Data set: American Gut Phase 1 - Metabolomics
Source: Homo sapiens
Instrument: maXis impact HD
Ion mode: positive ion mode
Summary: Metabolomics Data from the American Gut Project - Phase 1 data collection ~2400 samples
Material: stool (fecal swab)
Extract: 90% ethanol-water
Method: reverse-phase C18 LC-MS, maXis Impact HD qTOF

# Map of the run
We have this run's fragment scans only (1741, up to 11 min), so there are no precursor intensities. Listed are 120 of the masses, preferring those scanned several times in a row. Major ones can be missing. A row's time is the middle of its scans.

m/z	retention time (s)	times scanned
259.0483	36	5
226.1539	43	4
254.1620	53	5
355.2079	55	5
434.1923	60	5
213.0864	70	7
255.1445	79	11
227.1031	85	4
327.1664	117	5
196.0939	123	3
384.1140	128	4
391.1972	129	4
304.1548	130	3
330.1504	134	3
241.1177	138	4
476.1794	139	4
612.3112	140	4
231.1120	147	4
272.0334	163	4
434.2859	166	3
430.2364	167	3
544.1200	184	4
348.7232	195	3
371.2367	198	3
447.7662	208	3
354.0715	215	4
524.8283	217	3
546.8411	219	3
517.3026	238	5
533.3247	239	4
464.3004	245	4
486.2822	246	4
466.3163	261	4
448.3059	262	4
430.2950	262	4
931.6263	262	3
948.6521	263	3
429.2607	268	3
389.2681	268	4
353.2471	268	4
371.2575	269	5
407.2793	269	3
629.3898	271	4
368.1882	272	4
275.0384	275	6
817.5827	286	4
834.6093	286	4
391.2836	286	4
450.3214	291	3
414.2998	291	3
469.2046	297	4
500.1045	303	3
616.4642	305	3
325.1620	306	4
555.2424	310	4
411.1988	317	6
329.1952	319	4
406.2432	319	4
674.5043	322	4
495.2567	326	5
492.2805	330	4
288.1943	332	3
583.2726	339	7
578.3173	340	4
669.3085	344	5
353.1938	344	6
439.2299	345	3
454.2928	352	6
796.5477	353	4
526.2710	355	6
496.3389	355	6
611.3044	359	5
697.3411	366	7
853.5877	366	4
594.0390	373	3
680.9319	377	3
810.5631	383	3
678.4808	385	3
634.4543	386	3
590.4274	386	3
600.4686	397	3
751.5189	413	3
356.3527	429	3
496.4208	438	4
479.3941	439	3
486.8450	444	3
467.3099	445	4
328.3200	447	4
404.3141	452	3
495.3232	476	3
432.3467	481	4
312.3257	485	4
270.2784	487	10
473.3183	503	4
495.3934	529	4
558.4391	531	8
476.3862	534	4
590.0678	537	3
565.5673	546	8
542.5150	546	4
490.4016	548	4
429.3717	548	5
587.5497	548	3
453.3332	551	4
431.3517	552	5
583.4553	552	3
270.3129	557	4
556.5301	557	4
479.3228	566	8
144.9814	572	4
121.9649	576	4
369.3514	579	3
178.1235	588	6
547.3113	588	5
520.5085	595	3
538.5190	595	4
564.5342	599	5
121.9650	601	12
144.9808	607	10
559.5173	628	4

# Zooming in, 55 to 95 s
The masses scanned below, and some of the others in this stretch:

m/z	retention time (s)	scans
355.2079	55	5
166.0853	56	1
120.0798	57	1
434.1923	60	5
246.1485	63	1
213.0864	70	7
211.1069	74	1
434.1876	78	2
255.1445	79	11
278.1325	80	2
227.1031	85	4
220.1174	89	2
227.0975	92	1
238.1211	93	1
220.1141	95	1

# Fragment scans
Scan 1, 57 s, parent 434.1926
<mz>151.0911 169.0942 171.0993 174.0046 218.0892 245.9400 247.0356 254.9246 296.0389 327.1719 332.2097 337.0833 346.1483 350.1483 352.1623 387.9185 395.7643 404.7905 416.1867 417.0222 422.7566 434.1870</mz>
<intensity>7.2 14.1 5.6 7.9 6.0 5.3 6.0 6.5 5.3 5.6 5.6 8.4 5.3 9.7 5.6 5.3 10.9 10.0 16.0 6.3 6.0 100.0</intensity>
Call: No confident match or formula.

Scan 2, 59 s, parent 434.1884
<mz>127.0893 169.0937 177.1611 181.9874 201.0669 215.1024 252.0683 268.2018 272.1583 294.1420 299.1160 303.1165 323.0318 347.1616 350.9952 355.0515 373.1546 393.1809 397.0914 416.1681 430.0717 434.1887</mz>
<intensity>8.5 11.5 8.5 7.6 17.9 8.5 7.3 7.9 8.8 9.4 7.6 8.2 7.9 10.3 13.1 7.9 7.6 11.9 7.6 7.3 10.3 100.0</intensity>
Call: Best ion formula, uncertain: C25H28N3O2S+. A better scan would help confirm this.

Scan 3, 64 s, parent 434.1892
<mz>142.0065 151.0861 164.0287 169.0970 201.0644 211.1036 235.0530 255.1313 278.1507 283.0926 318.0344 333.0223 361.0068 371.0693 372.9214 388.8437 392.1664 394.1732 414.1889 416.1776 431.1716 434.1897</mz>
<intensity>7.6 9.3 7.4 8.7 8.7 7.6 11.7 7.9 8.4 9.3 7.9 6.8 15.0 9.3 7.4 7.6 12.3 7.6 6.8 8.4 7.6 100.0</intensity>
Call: Best ion formula, uncertain: C25H28N3O2S+. A better scan would help confirm this.

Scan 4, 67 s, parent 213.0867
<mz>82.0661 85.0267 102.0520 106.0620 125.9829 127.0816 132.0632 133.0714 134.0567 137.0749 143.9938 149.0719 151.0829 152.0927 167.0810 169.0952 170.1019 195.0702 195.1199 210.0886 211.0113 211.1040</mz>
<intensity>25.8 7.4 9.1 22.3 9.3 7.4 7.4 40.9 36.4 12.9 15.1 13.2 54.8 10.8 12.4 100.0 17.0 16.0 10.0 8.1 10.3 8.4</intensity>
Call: Losses from the precursor: CO2 to 169.0952, CH2O2 to 167.0810.

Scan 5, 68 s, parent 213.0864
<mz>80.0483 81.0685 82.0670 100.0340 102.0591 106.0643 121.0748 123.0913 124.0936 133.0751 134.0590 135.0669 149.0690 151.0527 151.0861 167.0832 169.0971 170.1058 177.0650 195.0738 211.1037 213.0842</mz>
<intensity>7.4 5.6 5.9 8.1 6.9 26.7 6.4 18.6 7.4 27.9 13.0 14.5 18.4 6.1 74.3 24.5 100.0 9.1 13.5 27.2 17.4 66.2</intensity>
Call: Losses from the precursor: 2 H2O to 177.0650, CO2 to 169.0971, CH2O2 + H2O to 149.0690. Tentative formulas, best first: C9H13N2O4+, score 0.94. If right, neutral C9H12N2O4, [M+H]+. If C9H13N2O4+: peaks explained: 177.0650 C9H9N2O2+, 169.0971 C8H13N2O2+, 151.0861 C8H11N2O+, 134.0590 C8H8NO+, 133.0751 C8H9N2+, 123.0913 C7H11N2+, 121.0748 C7H9N2+, 106.0643 C7H8N+, 80.0483 C5H6N+.

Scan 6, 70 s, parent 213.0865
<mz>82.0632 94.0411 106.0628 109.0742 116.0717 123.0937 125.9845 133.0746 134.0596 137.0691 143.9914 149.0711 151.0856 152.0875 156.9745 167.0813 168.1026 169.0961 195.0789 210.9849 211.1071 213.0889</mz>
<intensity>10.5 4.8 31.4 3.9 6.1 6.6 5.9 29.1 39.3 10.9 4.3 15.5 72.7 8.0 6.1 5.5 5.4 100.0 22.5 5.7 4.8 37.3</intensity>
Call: Ion C9H13N2O4+, likely [M+H]+ of C9H12N2O4; structure open. (p = 0.84).
Peak assignments:
169.0961 C8H13N2O2+ (loss of CO2)
167.0813 C8H11N2O2+ (loss of CH2O2)
151.0856 C8H11N2O+ (loss of CH2O3)
149.0711 C8H9N2O+ (loss of CH2O2 + H2O)
134.0596 C8H8NO+ (loss of CH5NO3)
133.0746 C8H9N2+ (loss of CH4O4)

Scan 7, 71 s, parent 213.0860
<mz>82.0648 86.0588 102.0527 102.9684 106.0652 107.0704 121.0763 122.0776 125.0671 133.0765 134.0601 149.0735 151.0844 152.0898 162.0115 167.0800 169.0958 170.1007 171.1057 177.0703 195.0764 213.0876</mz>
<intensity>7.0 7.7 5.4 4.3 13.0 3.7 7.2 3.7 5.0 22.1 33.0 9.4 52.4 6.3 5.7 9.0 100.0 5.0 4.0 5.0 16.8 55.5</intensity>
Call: Losses from the precursor: CO2 to 169.0958. By mass alone: 106.0652 C7H8N+, 86.0588 C4H8NO+, 82.0648 C5H8N+.

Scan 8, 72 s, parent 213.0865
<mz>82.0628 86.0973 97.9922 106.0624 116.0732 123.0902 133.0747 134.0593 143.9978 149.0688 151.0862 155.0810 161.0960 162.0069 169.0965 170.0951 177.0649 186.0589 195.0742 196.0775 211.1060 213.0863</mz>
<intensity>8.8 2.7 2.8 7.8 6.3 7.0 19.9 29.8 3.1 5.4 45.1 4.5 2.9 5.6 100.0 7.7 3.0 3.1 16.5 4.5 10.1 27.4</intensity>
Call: Ion C9H13N2O4+, likely [M+H]+ of C9H12N2O4; structure open. (p = 0.83).
Peak assignments:
213.0863 C9H13N2O4+ precursor
169.0965 C8H13N2O2+ (loss of CO2)
155.0810 C7H11N2O2+ (loss of C2H2O2)
151.0862 C8H11N2O+ (loss of CH2O3)
134.0593 C8H8NO+ (loss of CH5NO3)
133.0747 C8H9N2+ (loss of CH4O4)
123.0902 C7H11N2+ (loss of C2H2O4)

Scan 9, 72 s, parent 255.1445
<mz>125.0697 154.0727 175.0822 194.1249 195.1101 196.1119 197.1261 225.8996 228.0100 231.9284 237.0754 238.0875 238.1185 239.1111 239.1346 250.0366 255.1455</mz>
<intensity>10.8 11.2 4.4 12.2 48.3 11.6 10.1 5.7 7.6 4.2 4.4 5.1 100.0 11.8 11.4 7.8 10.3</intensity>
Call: Best ion formula, uncertain: C11H19N4O3+. A better scan would help confirm this. (p = 0.69).
Peak assignments:
255.1455 C11H19N4O3+ precursor
238.1185 C11H16N3O3+ (loss of NH3)
175.0822 C5H11N4O3+ (loss of C6H8)
154.0727 C7H10N2O2+•
125.0697 C6H9N2O+ (loss of C5H10N2O2)

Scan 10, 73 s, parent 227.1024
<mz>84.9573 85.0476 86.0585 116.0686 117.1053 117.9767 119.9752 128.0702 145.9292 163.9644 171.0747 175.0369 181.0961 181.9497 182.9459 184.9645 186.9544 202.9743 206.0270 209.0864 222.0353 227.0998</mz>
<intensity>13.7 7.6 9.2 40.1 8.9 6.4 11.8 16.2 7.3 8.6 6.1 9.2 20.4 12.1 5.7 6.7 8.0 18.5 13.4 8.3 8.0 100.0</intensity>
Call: Losses from the precursor: CH2O2 to 181.0961. By mass alone: 171.0747 C7H11N2O3+, 128.0702 C6H10NO2+.

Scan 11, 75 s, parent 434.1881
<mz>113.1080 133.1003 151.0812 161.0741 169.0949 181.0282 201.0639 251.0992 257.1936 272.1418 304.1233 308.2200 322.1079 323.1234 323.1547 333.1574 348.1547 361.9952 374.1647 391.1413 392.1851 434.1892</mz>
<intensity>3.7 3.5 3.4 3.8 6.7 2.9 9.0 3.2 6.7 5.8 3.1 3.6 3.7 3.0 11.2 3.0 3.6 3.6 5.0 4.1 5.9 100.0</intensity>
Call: Best ion formula, uncertain: C25H28N3O2S+. A better scan would help confirm this.

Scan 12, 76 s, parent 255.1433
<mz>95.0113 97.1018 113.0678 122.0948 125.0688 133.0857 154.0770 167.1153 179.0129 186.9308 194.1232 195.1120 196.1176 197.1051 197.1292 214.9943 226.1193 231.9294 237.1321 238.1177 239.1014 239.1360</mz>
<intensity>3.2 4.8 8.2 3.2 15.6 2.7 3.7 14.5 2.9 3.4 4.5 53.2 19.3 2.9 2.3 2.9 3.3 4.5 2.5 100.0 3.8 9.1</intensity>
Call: Best ion formula, uncertain: C11H19N4O3+. A better scan would help confirm this. (p = 0.65).
Peak assignments:
238.1177 C11H16N3O3+ (loss of NH3)
195.1120 C10H15N2O2+ (loss of CH4N2O)

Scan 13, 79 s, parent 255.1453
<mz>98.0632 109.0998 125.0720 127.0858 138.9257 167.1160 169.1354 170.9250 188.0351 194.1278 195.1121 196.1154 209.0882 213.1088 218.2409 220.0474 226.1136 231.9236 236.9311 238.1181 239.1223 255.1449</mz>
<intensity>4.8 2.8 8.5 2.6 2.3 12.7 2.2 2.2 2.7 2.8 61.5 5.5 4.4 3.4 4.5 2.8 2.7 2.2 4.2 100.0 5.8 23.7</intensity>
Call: Best ion formula, uncertain: C11H19N4O3+. A better scan would help confirm this. (p = 0.69).
Peak assignments:
255.1449 C11H19N4O3+ precursor
238.1181 C11H16N3O3+ (loss of NH3)
195.1121 C10H15N2O2+ (loss of CH4N2O)

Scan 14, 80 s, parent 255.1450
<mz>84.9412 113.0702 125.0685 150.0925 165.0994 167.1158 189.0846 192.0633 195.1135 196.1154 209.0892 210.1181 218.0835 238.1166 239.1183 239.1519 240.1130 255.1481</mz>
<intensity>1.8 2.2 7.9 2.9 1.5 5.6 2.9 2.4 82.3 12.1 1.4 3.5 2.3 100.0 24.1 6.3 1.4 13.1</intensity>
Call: Best ion formula, uncertain: C11H19N4O3+. A better scan would help confirm this.

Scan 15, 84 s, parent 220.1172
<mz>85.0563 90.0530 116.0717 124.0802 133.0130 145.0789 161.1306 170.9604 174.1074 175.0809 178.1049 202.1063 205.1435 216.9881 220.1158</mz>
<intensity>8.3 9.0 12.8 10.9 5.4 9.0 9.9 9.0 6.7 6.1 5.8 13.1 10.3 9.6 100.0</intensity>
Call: Ion C9H18NO5+, likely [M+H]+ of C9H17NO5; structure open.

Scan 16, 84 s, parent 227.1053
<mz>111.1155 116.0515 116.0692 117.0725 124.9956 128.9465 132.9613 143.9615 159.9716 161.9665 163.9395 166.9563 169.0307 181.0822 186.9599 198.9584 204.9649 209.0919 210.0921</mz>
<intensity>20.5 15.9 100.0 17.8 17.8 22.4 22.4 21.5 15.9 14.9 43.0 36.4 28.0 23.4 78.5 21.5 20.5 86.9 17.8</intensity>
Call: No confident match or formula.

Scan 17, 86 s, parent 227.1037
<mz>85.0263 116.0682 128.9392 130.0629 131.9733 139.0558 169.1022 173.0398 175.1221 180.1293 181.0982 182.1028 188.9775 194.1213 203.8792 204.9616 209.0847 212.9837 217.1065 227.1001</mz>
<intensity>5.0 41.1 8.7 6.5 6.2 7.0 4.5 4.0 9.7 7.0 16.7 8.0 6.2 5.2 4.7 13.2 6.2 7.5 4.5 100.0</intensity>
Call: Ion formula C10H15N2O4+; adduct and structure open. A better scan would help confirm this.

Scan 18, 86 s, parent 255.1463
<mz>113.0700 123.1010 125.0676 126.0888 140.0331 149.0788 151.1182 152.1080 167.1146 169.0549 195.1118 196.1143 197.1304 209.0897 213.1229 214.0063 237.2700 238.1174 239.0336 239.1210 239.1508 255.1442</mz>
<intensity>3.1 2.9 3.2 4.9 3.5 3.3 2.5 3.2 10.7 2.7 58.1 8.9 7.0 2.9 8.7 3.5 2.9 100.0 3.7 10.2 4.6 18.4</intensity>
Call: Best ion formula, uncertain: C11H19N4O3+. A better scan would help confirm this. (p = 0.56).
Chance of each structure for C11H18N4O3 [M+H]+:
NC(=O)NCCCC1NC(=O)C2CCCN2C1=O (in silico) (0.11)
none of these (0.89)
Peak assignments:
255.1442 C11H19N4O3+ precursor
238.1174 C11H16N3O3+ (loss of NH3)
213.1229 C10H17N2O3+ (loss of CH2N2)
195.1118 C10H15N2O2+ (loss of CH4N2O)

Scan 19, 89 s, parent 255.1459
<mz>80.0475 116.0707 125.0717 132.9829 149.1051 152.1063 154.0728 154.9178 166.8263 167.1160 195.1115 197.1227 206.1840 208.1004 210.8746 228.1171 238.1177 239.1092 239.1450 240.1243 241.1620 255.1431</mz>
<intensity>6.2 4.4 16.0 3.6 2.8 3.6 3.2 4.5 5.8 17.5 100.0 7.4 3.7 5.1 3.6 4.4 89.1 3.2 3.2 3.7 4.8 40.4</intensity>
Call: Best ion formula, uncertain: C11H19N4O3+. A better scan would help confirm this. (p = 0.59).
Chance of each structure for C11H18N4O3 [M+H]+:
NC(=O)NCCCC1NC(=O)C2CCCN2C1=O (in silico) (0.11)
none of these (0.89)
Peak assignments:
255.1431 C11H19N4O3+ precursor
238.1177 C11H16N3O3+ (loss of NH3)
195.1115 C10H15N2O2+ (loss of CH4N2O)
116.0707 C5H10NO2+ (loss of C6H9N3O)

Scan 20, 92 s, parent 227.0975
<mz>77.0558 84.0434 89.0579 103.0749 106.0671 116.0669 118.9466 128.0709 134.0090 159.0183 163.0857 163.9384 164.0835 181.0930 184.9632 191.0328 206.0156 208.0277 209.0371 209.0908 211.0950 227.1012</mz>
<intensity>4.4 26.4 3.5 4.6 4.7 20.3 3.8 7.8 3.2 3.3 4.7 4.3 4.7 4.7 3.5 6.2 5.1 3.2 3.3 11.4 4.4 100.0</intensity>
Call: By mass alone: 84.0434 C4H6NO+.

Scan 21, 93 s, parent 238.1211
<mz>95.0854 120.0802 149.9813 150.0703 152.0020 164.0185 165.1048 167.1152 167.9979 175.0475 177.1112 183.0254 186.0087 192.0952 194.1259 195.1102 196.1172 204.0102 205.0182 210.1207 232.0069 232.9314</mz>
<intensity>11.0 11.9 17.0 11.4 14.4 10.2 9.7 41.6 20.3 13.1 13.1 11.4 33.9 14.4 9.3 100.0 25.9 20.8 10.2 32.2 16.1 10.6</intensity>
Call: By mass alone: 120.0802 C8H10N+, 95.0854 C7H11+.

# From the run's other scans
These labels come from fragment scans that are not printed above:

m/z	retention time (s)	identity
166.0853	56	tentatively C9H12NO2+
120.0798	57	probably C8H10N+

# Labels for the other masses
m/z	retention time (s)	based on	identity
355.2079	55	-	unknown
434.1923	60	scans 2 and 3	tentatively C25H28N3O2S+
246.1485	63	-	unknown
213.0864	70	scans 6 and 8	probably C9H12N2O4 [M+H]+
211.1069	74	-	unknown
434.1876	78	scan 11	tentatively C25H28N3O2S+
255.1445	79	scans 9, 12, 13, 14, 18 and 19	tentatively C11H19N4O3+
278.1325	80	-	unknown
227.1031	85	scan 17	probably C10H15N2O4+
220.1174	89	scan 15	probably C9H17NO5 [M+H]+
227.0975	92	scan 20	unknown
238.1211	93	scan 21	unknown
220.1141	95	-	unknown